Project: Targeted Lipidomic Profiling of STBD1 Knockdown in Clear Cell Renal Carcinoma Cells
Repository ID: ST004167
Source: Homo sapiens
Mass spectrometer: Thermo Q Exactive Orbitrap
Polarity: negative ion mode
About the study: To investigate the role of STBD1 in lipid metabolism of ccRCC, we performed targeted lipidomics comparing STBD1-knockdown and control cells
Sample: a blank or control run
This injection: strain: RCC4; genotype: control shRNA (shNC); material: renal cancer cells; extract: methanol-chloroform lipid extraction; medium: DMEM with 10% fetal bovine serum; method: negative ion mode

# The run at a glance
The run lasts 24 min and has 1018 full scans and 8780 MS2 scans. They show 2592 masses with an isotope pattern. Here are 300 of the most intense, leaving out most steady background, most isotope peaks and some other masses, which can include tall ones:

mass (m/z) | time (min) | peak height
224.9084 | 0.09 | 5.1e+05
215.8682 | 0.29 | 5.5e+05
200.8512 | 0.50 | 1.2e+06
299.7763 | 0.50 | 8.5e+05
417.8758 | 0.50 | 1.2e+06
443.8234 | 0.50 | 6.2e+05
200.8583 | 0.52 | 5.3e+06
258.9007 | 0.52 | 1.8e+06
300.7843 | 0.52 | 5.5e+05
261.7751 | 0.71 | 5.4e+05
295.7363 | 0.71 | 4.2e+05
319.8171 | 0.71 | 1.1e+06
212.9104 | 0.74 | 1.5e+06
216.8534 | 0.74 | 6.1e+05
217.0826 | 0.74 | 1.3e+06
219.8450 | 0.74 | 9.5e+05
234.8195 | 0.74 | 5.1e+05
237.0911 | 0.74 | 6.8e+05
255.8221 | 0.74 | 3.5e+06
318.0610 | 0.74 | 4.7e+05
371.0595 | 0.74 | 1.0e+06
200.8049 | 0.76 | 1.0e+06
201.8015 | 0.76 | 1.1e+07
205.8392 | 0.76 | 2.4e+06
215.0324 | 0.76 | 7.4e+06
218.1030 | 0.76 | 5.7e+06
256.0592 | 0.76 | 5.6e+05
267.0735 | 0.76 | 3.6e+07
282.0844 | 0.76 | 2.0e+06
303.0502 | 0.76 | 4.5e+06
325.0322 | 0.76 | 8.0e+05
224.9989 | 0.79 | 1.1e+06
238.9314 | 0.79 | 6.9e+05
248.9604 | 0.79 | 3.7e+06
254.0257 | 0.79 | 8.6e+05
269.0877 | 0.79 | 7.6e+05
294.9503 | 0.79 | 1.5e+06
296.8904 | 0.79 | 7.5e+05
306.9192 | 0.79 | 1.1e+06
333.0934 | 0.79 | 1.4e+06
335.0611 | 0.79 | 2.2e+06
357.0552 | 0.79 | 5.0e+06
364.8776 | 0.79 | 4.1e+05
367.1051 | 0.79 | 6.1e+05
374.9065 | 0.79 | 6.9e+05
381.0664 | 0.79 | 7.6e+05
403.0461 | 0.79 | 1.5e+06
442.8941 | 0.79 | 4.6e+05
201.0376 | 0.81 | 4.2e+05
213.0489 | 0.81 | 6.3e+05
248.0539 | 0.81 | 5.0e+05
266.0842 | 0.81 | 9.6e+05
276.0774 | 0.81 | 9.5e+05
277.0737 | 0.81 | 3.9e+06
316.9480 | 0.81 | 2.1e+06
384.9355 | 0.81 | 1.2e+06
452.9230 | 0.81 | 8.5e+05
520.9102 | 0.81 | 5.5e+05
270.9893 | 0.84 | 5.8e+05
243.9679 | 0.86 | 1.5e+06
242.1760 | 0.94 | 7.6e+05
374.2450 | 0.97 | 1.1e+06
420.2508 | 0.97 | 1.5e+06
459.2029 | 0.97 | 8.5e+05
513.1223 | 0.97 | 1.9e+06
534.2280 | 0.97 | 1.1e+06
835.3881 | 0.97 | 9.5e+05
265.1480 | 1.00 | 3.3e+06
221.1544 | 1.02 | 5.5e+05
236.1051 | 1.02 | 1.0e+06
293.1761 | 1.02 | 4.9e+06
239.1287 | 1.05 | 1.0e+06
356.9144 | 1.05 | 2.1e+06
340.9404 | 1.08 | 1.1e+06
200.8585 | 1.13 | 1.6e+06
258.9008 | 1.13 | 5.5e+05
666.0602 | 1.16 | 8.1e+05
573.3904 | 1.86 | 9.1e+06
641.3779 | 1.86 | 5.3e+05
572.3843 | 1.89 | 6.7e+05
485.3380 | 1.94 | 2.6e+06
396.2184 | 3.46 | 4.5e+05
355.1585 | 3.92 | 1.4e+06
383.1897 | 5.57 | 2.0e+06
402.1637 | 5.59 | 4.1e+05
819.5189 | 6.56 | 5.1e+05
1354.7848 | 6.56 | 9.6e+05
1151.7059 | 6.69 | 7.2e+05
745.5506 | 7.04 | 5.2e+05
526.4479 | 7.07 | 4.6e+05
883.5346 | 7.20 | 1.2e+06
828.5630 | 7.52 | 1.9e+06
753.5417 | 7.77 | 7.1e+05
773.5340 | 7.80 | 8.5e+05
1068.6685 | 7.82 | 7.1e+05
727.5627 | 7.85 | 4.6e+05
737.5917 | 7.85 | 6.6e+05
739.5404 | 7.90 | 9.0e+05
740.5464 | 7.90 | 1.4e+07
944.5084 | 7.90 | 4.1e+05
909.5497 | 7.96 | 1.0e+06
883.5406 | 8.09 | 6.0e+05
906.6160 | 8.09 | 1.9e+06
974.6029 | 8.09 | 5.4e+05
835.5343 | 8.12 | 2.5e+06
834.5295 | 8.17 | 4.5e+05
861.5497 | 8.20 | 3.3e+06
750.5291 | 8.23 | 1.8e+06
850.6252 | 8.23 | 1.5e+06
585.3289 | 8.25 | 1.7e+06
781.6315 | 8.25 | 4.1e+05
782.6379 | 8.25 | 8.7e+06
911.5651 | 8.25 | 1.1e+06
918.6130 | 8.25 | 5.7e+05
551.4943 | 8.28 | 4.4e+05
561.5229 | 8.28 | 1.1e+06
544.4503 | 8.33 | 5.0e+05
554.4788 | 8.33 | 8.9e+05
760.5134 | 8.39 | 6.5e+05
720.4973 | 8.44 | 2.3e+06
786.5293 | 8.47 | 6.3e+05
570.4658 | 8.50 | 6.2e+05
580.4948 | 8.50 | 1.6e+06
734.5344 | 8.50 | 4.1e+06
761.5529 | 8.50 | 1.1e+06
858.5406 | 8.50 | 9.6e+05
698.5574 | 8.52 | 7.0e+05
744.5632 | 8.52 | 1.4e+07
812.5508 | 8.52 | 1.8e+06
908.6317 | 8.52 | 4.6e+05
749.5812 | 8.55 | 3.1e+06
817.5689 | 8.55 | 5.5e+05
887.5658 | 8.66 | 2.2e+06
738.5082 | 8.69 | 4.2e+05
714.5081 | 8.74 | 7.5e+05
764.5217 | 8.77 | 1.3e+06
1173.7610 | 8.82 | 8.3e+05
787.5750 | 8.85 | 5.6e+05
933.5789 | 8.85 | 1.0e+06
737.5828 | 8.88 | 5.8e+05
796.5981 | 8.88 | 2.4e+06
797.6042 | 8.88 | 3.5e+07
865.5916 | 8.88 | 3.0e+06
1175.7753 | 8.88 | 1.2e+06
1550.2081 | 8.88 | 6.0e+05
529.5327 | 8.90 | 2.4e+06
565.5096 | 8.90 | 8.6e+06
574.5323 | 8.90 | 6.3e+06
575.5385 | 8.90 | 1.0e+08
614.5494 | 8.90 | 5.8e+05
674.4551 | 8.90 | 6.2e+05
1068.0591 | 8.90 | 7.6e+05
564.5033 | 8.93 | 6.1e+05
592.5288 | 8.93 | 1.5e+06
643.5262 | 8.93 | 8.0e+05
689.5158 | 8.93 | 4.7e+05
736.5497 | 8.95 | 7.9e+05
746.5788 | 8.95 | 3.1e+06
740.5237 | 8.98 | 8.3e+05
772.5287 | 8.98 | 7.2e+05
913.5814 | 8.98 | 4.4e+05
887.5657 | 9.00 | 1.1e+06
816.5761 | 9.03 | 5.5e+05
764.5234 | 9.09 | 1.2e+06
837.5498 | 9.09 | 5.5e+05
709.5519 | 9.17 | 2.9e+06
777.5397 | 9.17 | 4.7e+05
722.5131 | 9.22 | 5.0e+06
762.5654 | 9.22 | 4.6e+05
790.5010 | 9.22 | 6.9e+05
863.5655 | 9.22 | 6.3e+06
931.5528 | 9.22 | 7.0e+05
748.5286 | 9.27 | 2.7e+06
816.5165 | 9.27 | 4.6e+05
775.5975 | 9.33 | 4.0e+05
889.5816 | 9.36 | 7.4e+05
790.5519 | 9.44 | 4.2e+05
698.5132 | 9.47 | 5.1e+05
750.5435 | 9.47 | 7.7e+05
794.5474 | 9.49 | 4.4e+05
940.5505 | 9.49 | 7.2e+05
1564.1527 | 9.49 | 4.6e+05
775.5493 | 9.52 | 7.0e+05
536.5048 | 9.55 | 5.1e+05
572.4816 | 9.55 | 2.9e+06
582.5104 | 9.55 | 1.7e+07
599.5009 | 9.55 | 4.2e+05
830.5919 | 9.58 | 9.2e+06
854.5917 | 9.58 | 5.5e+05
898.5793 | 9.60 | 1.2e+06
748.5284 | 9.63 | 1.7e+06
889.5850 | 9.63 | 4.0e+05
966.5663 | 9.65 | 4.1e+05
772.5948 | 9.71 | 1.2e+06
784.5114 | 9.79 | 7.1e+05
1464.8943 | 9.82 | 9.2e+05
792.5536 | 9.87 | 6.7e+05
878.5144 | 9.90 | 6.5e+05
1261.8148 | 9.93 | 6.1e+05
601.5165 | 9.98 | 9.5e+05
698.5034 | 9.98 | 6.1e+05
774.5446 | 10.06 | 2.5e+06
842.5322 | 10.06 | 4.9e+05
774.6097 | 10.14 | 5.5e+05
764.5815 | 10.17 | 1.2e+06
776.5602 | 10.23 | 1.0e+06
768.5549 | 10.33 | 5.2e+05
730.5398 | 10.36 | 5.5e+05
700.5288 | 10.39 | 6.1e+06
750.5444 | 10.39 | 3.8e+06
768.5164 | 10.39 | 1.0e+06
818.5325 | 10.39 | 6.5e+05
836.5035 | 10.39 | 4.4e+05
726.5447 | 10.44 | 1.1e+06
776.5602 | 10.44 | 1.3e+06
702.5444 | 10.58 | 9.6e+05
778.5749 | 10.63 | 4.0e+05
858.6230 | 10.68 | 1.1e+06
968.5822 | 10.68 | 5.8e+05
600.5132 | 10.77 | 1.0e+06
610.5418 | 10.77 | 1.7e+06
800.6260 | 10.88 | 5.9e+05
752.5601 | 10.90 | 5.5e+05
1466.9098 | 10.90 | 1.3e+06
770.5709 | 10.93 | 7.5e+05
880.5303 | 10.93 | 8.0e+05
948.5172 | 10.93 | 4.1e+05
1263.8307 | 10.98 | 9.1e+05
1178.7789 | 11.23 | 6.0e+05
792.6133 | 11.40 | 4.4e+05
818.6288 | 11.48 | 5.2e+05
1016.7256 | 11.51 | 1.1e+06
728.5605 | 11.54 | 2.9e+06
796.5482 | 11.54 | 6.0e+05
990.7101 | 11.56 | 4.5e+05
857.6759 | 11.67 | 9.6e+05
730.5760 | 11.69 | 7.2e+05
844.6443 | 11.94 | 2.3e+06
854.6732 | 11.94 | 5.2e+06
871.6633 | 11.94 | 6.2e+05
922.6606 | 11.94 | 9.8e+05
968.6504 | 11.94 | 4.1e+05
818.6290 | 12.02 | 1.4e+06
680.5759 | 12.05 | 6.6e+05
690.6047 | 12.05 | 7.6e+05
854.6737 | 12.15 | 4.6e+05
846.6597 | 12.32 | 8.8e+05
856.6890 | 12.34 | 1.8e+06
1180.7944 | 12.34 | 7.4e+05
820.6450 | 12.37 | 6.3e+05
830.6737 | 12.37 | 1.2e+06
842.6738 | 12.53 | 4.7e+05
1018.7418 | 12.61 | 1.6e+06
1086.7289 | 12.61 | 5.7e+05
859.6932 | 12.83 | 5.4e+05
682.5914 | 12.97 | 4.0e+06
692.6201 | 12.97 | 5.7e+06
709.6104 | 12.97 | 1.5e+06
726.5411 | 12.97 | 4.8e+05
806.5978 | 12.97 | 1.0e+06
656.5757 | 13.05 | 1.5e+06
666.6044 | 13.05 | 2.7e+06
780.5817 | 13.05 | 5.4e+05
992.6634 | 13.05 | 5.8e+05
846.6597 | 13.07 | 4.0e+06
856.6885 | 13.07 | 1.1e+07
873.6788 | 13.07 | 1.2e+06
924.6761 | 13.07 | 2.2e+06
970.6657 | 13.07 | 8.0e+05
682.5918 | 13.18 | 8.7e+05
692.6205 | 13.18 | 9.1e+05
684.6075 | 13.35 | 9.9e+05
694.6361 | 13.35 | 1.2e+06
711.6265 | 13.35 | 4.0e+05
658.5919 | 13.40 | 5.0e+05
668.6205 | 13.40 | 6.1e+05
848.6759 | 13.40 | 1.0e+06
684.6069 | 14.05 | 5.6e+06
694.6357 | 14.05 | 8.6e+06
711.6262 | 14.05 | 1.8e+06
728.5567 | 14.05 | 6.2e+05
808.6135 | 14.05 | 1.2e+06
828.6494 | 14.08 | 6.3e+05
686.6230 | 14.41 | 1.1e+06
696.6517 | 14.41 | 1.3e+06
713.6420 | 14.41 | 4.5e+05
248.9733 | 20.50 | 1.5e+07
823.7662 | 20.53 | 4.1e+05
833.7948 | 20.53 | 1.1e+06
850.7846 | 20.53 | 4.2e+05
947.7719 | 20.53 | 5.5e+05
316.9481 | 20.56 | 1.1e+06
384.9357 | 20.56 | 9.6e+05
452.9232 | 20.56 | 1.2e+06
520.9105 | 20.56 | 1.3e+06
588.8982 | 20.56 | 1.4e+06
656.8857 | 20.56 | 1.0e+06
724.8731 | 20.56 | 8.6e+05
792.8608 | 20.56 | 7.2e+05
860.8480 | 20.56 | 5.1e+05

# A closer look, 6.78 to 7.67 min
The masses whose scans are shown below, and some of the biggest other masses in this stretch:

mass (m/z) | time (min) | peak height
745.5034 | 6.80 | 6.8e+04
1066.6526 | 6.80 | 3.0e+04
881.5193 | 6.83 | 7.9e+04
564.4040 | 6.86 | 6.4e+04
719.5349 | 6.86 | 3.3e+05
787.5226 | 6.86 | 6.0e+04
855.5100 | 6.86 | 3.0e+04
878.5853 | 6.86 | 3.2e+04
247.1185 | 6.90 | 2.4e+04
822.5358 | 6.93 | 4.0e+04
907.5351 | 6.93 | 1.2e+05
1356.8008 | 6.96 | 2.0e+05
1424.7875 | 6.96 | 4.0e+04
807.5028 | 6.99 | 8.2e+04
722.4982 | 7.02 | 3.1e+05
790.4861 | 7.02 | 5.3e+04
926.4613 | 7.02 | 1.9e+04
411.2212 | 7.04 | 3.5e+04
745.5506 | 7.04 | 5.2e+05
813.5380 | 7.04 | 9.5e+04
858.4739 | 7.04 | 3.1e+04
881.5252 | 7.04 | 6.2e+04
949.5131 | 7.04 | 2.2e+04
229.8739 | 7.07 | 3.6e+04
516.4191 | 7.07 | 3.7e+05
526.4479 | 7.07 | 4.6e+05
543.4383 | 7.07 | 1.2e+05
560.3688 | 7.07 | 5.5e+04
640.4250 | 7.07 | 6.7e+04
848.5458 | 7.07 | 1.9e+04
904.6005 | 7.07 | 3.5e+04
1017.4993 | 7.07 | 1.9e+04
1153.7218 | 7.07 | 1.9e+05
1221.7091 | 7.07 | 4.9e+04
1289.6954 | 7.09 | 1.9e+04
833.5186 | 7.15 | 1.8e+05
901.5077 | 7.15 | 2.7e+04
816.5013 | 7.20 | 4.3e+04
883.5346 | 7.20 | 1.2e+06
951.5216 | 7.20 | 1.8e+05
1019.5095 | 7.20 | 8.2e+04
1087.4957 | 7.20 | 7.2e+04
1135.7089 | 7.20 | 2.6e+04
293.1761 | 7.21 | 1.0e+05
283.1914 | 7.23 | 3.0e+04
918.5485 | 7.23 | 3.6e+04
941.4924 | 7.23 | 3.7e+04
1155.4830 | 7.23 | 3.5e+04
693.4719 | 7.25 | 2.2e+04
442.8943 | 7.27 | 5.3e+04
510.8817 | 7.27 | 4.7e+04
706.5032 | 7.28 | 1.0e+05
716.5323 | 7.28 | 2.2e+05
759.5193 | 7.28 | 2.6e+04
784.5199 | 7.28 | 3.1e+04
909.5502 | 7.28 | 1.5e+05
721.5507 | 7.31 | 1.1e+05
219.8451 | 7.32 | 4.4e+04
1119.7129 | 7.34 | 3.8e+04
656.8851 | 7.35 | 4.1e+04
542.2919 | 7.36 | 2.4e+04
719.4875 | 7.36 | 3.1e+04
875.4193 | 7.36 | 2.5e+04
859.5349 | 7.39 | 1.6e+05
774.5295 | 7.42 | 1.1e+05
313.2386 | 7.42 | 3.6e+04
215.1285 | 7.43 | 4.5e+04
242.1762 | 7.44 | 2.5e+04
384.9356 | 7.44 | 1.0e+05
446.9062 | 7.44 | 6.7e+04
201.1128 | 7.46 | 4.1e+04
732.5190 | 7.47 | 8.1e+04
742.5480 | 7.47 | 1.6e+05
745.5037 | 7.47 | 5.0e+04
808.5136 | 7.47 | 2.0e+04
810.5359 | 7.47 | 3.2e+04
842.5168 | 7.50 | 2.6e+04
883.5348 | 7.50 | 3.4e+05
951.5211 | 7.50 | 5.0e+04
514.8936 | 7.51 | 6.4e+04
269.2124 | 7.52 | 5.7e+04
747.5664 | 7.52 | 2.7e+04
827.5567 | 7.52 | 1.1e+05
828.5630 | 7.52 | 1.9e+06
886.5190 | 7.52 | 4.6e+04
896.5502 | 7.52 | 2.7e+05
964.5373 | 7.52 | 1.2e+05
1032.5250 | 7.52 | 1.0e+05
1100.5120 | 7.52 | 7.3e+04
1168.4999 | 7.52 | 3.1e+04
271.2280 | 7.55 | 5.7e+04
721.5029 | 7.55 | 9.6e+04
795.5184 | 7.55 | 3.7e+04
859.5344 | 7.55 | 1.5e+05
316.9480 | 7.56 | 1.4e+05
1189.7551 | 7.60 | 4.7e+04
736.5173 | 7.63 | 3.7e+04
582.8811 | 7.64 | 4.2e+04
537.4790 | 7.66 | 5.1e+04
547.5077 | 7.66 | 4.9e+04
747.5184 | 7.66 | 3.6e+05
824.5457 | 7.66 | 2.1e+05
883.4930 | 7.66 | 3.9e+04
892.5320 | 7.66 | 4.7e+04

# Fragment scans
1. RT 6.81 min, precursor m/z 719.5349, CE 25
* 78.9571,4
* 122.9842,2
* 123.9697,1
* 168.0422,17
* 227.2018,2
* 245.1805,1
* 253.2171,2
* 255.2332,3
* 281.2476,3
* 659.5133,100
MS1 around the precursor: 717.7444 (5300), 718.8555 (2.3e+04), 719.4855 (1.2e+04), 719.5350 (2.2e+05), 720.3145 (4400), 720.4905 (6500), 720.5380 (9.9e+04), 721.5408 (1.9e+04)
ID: SM 32:1;O2, C37H75N2O6P, [M+HCOO]-; sphingomyelin by its class-specific fragments.
Fragment ions:
  659.5133 = C36H72N2O6P- (C2H4O2 lost)
  168.0422 = C4H11NO4P-

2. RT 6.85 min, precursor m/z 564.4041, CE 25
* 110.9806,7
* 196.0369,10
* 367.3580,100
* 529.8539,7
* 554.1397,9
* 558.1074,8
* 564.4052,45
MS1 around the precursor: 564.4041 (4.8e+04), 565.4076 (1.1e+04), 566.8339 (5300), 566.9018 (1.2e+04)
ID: Lipid: LPE 24:0 (C29H60NO7P, [M-H]-).
Fragment ions:
  564.4052 = C29H59NO7P- (precursor)
  367.3580 = C24H47O2- (C5H12NO5P lost)

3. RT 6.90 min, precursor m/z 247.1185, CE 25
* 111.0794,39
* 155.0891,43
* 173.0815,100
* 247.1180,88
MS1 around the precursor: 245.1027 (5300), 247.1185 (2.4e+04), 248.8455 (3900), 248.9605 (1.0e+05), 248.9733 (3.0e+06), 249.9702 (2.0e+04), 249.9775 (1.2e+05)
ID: Ion formula C11H19O6-; adduct and structure open.
Fragment ions:
  247.1180 = C11H19O6- (precursor)
  173.0815 = C8H13O4- (C3H6O2 lost)

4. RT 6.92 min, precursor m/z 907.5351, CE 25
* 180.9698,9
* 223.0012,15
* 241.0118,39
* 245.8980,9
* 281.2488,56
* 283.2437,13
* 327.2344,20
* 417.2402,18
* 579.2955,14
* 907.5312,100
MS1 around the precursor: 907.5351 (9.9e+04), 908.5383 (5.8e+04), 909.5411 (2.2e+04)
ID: [M-H]- of PI 18:1_22:6, C49H81O13P (rule-based lipid annotation).
Fragment ions:
  907.5312 = C49H80O13P- (precursor)
  417.2402 = C21H38O6P-
  283.2437 = C21H31-
  281.2488 = C18H33O2-
  241.0118 = C6H10O8P-
  223.0012 = C6H8O7P-

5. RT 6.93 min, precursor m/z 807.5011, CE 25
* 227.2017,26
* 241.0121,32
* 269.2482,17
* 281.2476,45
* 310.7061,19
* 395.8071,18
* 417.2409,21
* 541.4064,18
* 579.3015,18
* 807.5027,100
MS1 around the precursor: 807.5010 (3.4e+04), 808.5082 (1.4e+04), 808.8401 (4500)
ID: The fragments point to phosphatidylinositol: PI 14:0_18:1, C41H77O13P, [M-H]-.
Fragment ions:
  807.5027 = C41H76O13P- (precursor)
  417.2409 = C21H38O6P-
  281.2476 = C18H33O2-
  269.2482 = C17H33O2-
  241.0121 = C6H10O8P-
  227.2017 = C14H27O2-

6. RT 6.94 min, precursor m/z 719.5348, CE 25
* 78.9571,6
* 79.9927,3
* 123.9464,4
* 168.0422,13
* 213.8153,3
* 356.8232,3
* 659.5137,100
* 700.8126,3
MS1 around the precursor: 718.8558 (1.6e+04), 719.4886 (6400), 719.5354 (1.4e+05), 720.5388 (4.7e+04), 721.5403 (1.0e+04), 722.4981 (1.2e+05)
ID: SM 32:1;O2, C37H75N2O6P, [M+HCOO]-; sphingomyelin by its class-specific fragments. Only the total of carbons and double bonds is known.
Fragment ions:
  659.5137 = C36H72N2O6P- (C2H4O2 lost)
  168.0422 = C4H11NO4P-

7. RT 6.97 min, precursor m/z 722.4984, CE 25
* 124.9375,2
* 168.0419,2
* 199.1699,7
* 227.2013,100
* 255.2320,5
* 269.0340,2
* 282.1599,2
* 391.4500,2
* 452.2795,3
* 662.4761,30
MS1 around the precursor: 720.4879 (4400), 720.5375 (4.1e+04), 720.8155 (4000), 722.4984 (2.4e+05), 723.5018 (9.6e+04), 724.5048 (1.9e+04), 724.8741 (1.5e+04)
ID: The fragments point to phosphatidylcholine: PC 14:0_14:0, C36H72NO8P, [M+HCOO]-.
Fragment ions:
  662.4761 = C35H69NO8P- (C2H4O2 lost)
  255.2320 = C16H31O2-
  227.2013 = C14H27O2-
  199.1699 = C12H23O2-

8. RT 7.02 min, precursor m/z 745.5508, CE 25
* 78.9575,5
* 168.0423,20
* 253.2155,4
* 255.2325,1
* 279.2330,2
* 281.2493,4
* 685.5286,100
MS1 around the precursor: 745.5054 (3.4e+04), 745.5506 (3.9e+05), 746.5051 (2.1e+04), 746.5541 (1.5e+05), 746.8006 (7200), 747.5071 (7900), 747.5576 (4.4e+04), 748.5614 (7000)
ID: [M+HCOO]- of SM 34:2;O2, C39H77N2O6P (rule-based lipid annotation).
Fragment ions:
  685.5286 = C38H74N2O6P- (C2H4O2 lost)
  168.0423 = C4H11NO4P-

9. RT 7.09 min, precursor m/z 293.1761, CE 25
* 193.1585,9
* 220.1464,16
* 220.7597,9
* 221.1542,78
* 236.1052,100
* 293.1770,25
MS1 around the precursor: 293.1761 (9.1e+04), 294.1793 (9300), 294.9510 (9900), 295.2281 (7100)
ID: C17H25O4-; most likely C17H26O4 as [M-H]-. No structure assigned.
Fragment ions:
  293.1770 = C17H25O4- (precursor)
  236.1052 = C13H16O4-•
  221.1542 = C14H21O2- (C3H4O2 lost)
  220.1464 = C14H20O2-•
Possible structures for C17H26O4 [M-H]- (probability):
  CC(C)(C)C1=CC(O)(CCC(=O)O)C=C(C(C)(C)C)C1=O: 5%
  CCOC(=O)C1=CC(O)(C(C)(C)C)C(=O)C(C(C)(C)C)=C1: 4%
  CCOC(=O)c1cc(O)c(C(C)(C)C)c(C(C)(C)C)c1O (in silico): 4%
  other: 87%

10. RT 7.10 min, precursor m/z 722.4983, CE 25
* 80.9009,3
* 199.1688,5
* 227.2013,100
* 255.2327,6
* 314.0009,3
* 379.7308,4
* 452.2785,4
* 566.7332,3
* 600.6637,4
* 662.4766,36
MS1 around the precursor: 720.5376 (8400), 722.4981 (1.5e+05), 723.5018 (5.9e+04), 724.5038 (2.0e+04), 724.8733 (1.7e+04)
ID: [M+HCOO]- of PC 14:0_14:0, C36H72NO8P (rule-based lipid annotation).
Fragment ions:
  662.4766 = C35H69NO8P- (C2H4O2 lost)
  255.2327 = C16H31O2-
  227.2013 = C14H27O2-

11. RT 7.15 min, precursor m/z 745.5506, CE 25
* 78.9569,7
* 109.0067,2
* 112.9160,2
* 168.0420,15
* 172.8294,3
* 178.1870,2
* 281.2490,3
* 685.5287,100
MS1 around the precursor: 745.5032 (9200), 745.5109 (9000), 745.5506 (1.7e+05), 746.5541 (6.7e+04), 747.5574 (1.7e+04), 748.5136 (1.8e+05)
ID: SM 34:2;O2, C39H77N2O6P, [M+HCOO]-; sphingomyelin by its class-specific fragments.
Fragment ions:
  685.5287 = C38H74N2O6P- (C2H4O2 lost)
  168.0420 = C8H8O4-•

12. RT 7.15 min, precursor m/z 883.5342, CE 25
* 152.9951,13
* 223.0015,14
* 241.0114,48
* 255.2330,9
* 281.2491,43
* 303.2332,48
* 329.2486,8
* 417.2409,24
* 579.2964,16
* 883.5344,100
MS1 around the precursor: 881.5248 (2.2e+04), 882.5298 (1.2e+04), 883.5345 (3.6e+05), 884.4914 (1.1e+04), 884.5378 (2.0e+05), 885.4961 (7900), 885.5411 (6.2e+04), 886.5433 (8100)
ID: Fragments are those of a phosphatidylinositol. Mass fits PI 18:1_20:4, C47H81O13P, as [M-H]-.
Fragment ions:
  883.5344 = C47H80O13P- (precursor)
  417.2409 = C21H38O6P-
  329.2486 = C22H33O2-
  303.2332 = C20H31O2-
  281.2491 = C18H33O2-
  255.2330 = C16H31O2-
  241.0114 = C6H10O8P-
  223.0015 = C6H8O7P-
  152.9951 = C3H6O5P-

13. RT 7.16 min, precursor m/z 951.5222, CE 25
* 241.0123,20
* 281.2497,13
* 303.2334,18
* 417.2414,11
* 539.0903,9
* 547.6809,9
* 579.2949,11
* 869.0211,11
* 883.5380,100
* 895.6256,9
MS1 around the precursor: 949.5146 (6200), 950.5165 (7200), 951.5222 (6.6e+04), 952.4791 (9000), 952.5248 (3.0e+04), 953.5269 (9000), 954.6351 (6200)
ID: Elutes with scan 12, and together they fit one molecule, C47H81O13P, as [M-H]- there and [M-H+HCOONa]- here. So this ion is probably C48H81NaO15P-.

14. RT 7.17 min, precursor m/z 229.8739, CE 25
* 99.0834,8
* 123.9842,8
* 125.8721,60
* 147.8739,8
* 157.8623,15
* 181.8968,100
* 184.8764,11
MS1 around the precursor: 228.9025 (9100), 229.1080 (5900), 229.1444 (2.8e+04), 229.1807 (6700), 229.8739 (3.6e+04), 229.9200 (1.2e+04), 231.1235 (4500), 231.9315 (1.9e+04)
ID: Reads as inorganic or metal-containing ion.

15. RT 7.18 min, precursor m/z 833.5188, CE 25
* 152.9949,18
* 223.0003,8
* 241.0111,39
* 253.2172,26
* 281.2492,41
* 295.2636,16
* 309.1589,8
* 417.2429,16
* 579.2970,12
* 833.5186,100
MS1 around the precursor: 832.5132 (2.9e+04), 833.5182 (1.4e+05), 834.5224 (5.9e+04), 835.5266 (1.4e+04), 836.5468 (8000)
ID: Fragments are those of a phosphatidylinositol. Mass fits PI 16:1_18:1, C43H79O13P, as [M-H]-.
Fragment ions:
  833.5186 = C43H78O13P- (precursor)
  417.2429 = C28H33O3-
  295.2636 = C19H35O2-
  281.2492 = C18H33O2-
  253.2172 = C16H29O2-
  241.0111 = C6H10O8P-
  223.0003 = C6H8O7P-
  152.9949 = C3H6O5P-

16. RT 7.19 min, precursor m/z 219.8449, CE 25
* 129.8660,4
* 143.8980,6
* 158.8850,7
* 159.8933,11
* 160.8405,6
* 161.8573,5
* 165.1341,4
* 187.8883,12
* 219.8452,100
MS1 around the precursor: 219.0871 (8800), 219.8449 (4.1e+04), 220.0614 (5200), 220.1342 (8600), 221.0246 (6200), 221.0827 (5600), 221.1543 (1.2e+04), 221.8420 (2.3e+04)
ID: Reads as inorganic or metal-containing ion.

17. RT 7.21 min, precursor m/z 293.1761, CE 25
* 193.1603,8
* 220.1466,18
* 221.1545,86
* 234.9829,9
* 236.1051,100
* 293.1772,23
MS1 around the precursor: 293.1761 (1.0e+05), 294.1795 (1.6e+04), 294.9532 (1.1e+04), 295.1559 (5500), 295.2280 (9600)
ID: Ion formula C17H25O4-; adduct and structure open.
Fragment ions:
  293.1772 = C17H25O4- (precursor)
  236.1051 = C13H16O4-•
  221.1545 = C14H21O2- (C3H4O2 lost)
  220.1466 = C14H20O2-•
  193.1603 = C13H21O- (C4H4O3 lost)

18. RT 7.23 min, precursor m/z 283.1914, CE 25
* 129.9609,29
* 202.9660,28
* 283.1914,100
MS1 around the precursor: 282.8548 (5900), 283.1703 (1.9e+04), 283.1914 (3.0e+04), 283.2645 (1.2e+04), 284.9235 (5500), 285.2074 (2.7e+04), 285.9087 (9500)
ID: Best ion formula, uncertain: C16H27O4-. This scan alone may not settle the call. The spectrum may be mixed.

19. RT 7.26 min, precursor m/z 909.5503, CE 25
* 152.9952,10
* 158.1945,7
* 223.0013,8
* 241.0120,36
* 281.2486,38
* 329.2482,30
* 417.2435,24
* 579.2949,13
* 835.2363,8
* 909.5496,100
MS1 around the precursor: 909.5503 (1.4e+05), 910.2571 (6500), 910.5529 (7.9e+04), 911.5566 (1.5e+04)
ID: phosphatidylinositol; PI 18:1_22:5; C49H83O13P; [M-H]-.
Fragment ions:
  909.5496 = C49H82O13P- (precursor)
  579.2949 = C27H48O11P-
  417.2435 = C28H33O3-
  329.2482 = C22H33O2-
  281.2486 = C18H33O2-
  241.0120 = C6H10O8P-
  223.0013 = C6H8O7P-
  152.9952 = C3H6O5P-

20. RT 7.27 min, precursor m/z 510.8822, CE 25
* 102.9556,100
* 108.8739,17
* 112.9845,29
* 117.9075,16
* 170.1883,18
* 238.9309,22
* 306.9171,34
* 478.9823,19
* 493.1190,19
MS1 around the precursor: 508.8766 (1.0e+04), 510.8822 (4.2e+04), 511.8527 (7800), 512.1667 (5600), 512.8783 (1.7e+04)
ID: Reads as inorganic or metal-containing ion.

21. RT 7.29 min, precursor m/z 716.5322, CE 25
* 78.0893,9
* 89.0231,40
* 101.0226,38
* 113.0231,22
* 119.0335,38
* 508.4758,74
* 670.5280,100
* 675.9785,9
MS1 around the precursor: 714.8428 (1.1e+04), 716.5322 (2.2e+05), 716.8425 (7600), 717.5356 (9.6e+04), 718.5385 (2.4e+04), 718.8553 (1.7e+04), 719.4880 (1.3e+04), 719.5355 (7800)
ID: Ion formula C39H74NO10-; adduct and structure open.

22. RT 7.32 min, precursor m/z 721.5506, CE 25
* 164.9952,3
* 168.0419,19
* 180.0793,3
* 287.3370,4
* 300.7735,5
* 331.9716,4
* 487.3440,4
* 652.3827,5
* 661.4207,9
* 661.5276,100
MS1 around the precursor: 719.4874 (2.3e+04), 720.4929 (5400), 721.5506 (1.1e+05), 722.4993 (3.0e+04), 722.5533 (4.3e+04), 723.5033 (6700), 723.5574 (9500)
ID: SM 32:0;O2, C37H77N2O6P, [M+HCOO]-; sphingomyelin by its class-specific fragments.
Fragment ions:
  661.5276 = C36H74N2O6P- (C2H4O2 lost)
  168.0419 = C8H8O4-•

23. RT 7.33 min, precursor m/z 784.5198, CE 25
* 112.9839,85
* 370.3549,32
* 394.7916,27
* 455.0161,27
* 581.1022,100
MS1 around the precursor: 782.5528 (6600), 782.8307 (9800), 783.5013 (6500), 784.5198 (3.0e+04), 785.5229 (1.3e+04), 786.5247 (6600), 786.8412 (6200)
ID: Appears at about the same time as scan 21, and the two masses fit one molecule, C38H73NO8, as [M+HCOO]- there and [M+HCOO+HCOONa]- here. That would make the ion C40H75NNaO12-.

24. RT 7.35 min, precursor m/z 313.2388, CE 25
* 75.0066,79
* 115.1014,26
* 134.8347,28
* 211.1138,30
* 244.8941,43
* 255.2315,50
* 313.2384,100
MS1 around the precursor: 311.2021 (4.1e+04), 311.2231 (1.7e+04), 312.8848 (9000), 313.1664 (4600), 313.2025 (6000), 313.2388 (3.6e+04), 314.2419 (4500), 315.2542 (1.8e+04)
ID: Best ion formula, uncertain: C18H33O4-. This scan alone may not settle the call. Some main peaks are unassigned, so the spectrum may be mixed.

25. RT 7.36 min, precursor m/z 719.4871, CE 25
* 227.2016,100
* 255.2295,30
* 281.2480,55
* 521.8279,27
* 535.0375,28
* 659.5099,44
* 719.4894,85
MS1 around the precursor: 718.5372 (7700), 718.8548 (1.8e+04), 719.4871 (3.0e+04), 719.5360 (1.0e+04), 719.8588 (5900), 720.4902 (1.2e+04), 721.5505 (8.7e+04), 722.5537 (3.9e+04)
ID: C38H72O10P-; most likely C38H73O10P as [M-H]-. No structure assigned. Likely class: Glycerophospholipids.
Fragment ions:
  719.4894 = C38H72O10P- (precursor)
  281.2480 = C18H33O2-
  227.2016 = C14H27O2-

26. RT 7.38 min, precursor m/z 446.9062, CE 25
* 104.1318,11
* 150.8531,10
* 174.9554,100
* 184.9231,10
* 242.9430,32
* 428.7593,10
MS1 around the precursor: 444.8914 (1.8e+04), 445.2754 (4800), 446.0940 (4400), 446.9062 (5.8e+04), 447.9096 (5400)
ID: Reads as inorganic or metal-containing ion.

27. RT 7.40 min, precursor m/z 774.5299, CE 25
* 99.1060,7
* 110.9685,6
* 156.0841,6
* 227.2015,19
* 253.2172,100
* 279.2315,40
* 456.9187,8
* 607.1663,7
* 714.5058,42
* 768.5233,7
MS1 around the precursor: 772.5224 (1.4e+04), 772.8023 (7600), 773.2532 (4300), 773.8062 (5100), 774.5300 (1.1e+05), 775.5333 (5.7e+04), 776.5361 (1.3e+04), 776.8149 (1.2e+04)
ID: phosphatidylcholine; PC 16:1_16:1; C40H76NO8P; [M+HCOO]-.
Fragment ions:
  714.5058 = C39H73NO8P- (C2H4O2 lost)
  253.2172 = C16H29O2-
  227.2015 = C14H27O2-

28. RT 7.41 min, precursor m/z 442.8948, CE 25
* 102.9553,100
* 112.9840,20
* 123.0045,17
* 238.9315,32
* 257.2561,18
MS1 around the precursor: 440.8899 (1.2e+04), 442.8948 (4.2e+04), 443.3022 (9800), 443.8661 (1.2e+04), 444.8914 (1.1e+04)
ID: Reads as inorganic or metal-containing ion.

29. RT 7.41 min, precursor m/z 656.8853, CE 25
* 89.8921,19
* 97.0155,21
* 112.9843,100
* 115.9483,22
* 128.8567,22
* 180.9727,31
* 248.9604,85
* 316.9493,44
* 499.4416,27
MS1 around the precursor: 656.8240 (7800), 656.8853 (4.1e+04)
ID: Reads as inorganic or metal-containing ion.

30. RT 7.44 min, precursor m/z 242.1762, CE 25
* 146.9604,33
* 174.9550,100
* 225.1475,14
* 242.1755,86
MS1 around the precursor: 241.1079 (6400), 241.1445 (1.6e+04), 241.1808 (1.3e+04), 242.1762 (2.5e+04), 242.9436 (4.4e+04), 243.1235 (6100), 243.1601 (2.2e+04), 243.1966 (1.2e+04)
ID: Best ion formula, uncertain: C13H24NO3-. This spectrum alone may not be enough to confirm it. Some main peaks are unassigned, so the spectrum may be mixed.

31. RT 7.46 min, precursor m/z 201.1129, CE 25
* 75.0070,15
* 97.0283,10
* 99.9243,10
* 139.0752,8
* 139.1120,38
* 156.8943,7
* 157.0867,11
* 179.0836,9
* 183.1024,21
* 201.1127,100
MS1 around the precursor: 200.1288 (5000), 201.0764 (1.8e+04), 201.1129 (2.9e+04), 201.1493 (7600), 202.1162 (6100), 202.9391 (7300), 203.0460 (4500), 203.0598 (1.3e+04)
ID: Best ion formula, uncertain: C10H17O4-. This scan alone may not settle the call.

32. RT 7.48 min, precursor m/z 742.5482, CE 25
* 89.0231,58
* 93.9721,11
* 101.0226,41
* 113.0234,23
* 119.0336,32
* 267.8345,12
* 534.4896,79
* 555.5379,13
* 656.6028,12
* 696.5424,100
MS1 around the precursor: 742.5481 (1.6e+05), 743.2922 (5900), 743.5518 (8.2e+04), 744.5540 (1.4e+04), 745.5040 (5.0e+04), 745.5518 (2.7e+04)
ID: Ion formula C41H76NO10-; adduct and structure open. Likely class: Sphingolipids.
Fragment ions:
  696.5424 = C40H74NO8- (CH2O2 lost)
  555.5379 = C38H69NO-•
  534.4896 = C34H64NO3-
  113.0234 = C5H5O3-

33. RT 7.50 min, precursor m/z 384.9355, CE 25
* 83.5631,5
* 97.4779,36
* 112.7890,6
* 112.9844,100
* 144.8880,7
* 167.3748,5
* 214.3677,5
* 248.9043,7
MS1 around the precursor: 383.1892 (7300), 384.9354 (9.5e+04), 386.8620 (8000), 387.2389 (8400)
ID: Likely salt cluster ion: C6O6F9Na2-. This scan alone may not settle the call.

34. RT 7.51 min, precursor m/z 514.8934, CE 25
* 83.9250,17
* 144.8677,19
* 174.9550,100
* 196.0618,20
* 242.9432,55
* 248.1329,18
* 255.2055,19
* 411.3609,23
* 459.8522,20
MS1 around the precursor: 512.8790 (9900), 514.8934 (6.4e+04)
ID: Reads as inorganic or metal-containing ion.

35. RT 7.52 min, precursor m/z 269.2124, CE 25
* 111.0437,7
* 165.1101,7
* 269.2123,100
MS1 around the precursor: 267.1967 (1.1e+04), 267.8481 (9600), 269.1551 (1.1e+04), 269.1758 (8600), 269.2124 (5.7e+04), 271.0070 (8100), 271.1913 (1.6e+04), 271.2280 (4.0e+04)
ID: Ion formula C16H29O3-; adduct and structure open. This scan alone may not settle the call.

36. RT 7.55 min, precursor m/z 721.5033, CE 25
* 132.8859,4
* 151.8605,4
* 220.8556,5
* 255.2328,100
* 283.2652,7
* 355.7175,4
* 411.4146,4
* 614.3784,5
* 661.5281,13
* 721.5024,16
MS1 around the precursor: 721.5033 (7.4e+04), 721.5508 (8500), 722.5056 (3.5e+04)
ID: Best ion formula, uncertain: C38H74O10P-.
Fragment ions:
  721.5024 = C38H74O10P- (precursor)
  255.2328 = C16H31O2-

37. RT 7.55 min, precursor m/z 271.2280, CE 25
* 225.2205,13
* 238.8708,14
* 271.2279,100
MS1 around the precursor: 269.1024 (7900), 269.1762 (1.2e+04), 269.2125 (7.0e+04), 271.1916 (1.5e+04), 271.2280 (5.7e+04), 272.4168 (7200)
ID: Best ion formula, uncertain: C16H31O3-. This scan alone may not settle the call.

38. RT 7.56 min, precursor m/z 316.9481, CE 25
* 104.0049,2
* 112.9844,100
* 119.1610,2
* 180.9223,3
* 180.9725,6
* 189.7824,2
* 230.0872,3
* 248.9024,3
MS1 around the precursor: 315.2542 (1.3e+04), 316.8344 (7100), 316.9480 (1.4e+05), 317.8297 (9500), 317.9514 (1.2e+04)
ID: Reads as inorganic or metal-containing ion.

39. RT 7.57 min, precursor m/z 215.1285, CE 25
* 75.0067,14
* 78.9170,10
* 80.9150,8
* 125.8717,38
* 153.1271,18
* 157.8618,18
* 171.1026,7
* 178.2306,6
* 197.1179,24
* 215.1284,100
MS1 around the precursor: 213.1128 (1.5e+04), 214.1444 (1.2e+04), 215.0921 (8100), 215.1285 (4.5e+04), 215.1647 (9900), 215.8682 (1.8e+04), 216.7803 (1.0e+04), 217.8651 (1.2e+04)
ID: C11H19O4-; most likely C11H20O4 as [M-H]-. No structure assigned.

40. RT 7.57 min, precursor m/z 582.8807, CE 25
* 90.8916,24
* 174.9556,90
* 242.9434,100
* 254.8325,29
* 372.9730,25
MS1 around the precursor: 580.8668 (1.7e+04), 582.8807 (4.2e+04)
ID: Reads as inorganic or metal-containing ion.

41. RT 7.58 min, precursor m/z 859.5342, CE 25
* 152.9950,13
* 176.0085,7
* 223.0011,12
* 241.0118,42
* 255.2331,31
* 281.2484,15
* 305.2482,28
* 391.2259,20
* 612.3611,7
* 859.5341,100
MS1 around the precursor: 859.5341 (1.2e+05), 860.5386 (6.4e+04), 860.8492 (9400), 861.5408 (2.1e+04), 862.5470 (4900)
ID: phosphatidylinositol; PI 16:0_20:3; C45H81O13P; [M-H]-.
Fragment ions:
  859.5341 = C45H80O13P- (precursor)
  391.2259 = C19H36O6P-
  305.2482 = C20H33O2-
  281.2484 = C18H33O2-
  255.2331 = C16H31O2-
  241.0118 = C6H10O8P-
  223.0011 = C6H8O7P-
  152.9950 = C3H6O5P-

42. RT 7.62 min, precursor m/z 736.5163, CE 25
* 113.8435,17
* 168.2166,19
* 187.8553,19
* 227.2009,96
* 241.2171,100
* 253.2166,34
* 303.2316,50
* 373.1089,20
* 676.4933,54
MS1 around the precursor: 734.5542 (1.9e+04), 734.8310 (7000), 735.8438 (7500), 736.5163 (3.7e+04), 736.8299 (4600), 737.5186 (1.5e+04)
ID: Fragments are those of a phosphatidylcholine. Mass fits PC 14:0_15:0, C37H74NO8P, as [M+HCOO]-.
Fragment ions:
  676.4933 = C36H71NO8P- (C2H4O2 lost)
  253.2166 = C16H29O2-
  241.2171 = C15H29O2-
  227.2009 = C14H27O2-

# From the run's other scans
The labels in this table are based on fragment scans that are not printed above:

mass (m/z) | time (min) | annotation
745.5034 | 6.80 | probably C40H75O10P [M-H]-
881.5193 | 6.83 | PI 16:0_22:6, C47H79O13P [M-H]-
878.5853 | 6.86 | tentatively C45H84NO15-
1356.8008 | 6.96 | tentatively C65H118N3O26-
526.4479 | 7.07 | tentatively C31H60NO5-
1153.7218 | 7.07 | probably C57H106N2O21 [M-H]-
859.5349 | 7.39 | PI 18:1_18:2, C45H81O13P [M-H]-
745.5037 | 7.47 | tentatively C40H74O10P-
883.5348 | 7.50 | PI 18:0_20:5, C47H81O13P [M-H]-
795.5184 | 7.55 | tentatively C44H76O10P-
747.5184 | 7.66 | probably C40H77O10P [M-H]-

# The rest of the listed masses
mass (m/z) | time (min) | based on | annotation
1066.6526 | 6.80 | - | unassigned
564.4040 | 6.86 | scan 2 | LPE 24:0, C29H60NO7P [M-H]-
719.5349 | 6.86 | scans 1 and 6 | SM 32:1;O2, C37H75N2O6P [M+HCOO]-
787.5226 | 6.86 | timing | probably [M+HCOO+HCOONa]- of the molecule that gives 719.5349 (SM 32:1;O2)
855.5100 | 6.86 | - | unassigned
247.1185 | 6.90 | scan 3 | C11H19O6-
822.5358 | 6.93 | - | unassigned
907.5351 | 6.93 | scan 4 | PI 18:1_22:6, C49H81O13P [M-H]-
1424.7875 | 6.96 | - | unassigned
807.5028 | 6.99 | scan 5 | PI 14:0_18:1, C41H77O13P [M-H]-
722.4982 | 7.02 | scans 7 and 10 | PC 14:0_14:0, C36H72NO8P [M+HCOO]-
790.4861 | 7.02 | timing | probably [M+HCOO+HCOONa]- of the molecule that gives 722.4982 (PC 14:0_14:0)
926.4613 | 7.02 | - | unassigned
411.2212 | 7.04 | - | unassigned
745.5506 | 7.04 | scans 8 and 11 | SM 34:2;O2, C39H77N2O6P [M+HCOO]-
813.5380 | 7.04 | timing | probably [M+HCOO+HCOONa]- of the molecule that gives 745.5506 (SM 34:2;O2)
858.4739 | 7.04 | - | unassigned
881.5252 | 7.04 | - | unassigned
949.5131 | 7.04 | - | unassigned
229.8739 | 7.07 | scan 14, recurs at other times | probably an inorganic or metal-containing ion (perhaps background, or a peak's tail)
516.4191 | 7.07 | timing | probably [M+Cl]- of the molecule that gives 526.4479 (tentatively C30H59NO3)
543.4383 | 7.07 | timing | probably [M+NO3]- of the molecule that gives 526.4479 (tentatively C30H59NO3)
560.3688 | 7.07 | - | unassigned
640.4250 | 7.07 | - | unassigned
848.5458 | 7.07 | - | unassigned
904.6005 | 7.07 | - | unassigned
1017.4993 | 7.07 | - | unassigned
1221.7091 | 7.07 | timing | probably [M-H+HCOONa]- of the molecule that gives 1153.7218 (C57H106N2O21)
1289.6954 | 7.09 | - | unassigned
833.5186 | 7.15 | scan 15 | PI 16:1_18:1, C43H79O13P [M-H]-
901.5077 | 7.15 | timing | probably [M-H+HCOONa]- of the molecule that gives 833.5186 (PI 16:1_18:1)
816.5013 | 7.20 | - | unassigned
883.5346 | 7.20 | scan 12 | PI 18:1_20:4, C47H81O13P [M-H]-
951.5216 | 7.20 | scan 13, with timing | probably [M-H+HCOONa]- of the molecule that gives 883.5346 (PI 18:1_20:4)
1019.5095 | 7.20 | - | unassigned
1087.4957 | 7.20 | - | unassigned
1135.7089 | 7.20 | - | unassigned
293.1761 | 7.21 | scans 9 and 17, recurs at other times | probably C17H26O4 [M-H]- (perhaps background, or a peak's tail)
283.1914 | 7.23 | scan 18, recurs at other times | tentatively C16H27O4- (the spectrum may be mixed) (perhaps background, or a peak's tail)
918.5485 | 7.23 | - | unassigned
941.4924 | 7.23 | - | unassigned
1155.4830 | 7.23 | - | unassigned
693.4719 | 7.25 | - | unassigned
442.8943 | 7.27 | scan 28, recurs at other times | probably an inorganic or metal-containing ion (perhaps background, or a peak's tail)
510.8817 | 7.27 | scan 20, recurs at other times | probably an inorganic or metal-containing ion (perhaps background, or a peak's tail)
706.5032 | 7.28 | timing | probably [M+Cl]- of the molecule that gives 716.5323 (C38H73NO8)
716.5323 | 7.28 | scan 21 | probably C39H74NO10-, which with 706.5032 and 784.5199 fits [M+HCOO]- of C38H73NO8
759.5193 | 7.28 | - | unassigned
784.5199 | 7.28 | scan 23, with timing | probably [M+HCOO+HCOONa]- of the molecule that gives 716.5323 (C38H73NO8)
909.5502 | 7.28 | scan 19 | PI 18:1_22:5, C49H83O13P [M-H]-
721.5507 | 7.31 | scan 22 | SM 32:0;O2, C37H77N2O6P [M+HCOO]-
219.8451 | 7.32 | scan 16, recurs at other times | probably an inorganic or metal-containing ion (perhaps background, or a peak's tail)
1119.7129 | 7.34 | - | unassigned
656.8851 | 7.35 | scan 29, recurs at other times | probably an inorganic or metal-containing ion (perhaps background, or a peak's tail)
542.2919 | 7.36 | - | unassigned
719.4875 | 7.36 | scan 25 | probably C38H73O10P [M-H]-
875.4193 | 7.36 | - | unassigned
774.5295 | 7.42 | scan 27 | PC 16:1_16:1, C40H76NO8P [M+HCOO]-
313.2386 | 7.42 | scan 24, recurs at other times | tentatively C18H33O4- (the spectrum may be mixed) (perhaps background, or a peak's tail)
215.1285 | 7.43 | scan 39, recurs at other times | probably C11H20O4 [M-H]- (perhaps background, or a peak's tail)
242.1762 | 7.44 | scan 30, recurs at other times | tentatively C13H24NO3- (the spectrum may be mixed) (perhaps background, or a peak's tail)
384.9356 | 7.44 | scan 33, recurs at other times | probably a salt cluster ion (perhaps background, or a peak's tail)
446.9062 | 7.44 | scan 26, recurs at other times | probably an inorganic or metal-containing ion (perhaps background, or a peak's tail)
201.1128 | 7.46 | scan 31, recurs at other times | tentatively C10H17O4- (perhaps background, or a peak's tail)
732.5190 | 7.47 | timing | probably [M+Cl]- of the molecule that gives 742.5480 (C40H75NO8)
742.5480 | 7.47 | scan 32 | C41H76NO10-, which with 732.5190 and 810.5359 fits [M+HCOO]- of C40H75NO8
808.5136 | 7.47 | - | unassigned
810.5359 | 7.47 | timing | probably [M+HCOO+HCOONa]- of the molecule that gives 742.5480 (C40H75NO8)
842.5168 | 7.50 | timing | probably [M+HCOO+HCOONa]- of the molecule that gives 774.5295 (PC 16:1_16:1)
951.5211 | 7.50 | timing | probably [M-H+HCOONa]- of the molecule that gives 883.5348 (PI 18:0_20:5)
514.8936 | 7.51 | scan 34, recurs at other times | probably an inorganic or metal-containing ion (perhaps background, or a peak's tail)
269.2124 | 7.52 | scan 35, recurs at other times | probably C16H29O3- (perhaps background, or a peak's tail)
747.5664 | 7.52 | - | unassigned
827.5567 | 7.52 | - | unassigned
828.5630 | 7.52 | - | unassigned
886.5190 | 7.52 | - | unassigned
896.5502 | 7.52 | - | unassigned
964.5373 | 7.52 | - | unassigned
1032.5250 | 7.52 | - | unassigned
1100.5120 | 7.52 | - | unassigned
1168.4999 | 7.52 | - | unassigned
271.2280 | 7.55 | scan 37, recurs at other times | tentatively C16H31O3- (perhaps background, or a peak's tail)
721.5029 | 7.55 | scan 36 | tentatively C38H74O10P-
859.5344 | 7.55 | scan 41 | PI 16:0_20:3, C45H81O13P [M-H]-
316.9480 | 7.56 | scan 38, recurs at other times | probably an inorganic or metal-containing ion (perhaps background, or a peak's tail)
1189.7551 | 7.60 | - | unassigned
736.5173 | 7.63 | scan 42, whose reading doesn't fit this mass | unassigned
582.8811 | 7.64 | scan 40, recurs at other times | probably an inorganic or metal-containing ion (perhaps background, or a peak's tail)
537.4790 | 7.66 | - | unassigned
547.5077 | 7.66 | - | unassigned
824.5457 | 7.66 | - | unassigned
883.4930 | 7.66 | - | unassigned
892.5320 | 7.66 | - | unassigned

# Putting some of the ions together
- At 6.86 min, 2 masses probably come from one molecule, SM 32:1;O2 (C37H75N2O6P): 719.5349 [M+HCOO]- and 787.5226 [M+HCOO+HCOONa]-.
- At 7.02 min, 2 masses probably come from one molecule, PC 14:0_14:0 (C36H72NO8P): 722.4982 [M+HCOO]- and 790.4861 [M+HCOO+HCOONa]-.
- At 7.04 min, 2 masses probably come from one molecule, SM 34:2;O2 (C39H77N2O6P): 745.5506 [M+HCOO]- and 813.5380 [M+HCOO+HCOONa]-.
- At 7.07 min, 2 masses probably come from one molecule, C57H106N2O21: 1153.7218 [M-H]- and 1221.7091 [M-H+HCOONa]-.
- At 7.07 min, 3 masses probably come from one molecule, C30H59NO3: 526.4479 [M+HCOO]-, 516.4191 [M+Cl]- and 543.4383 [M+NO3]-.
- At 7.15 min, 2 masses probably come from one molecule, PI 16:1_18:1 (C43H79O13P): 833.5186 [M-H]- and 901.5077 [M-H+HCOONa]-.
- At 7.20 min, 2 masses probably come from one molecule, PI 18:1_20:4 (C47H81O13P): 883.5346 [M-H]- and 951.5216 [M-H+HCOONa]-.
- At 7.28 min, 3 masses probably come from one molecule, C38H73NO8: 716.5323 [M+HCOO]-, 706.5032 [M+Cl]- and 784.5199 [M+HCOO+HCOONa]-.
- At 7.42 min, 2 masses probably come from one molecule, PC 16:1_16:1 (C40H76NO8P): 774.5295 [M+HCOO]- and 842.5168 [M+HCOO+HCOONa]-.
- At 7.47 min, 3 masses probably come from one molecule, C40H75NO8: 742.5480 [M+HCOO]-, 732.5190 [M+Cl]- and 810.5359 [M+HCOO+HCOONa]-.
- At 7.50 min, 2 masses probably come from one molecule, PI 18:0_20:5 (C47H81O13P): 883.5348 [M-H]- and 951.5211 [M-H+HCOONa]-.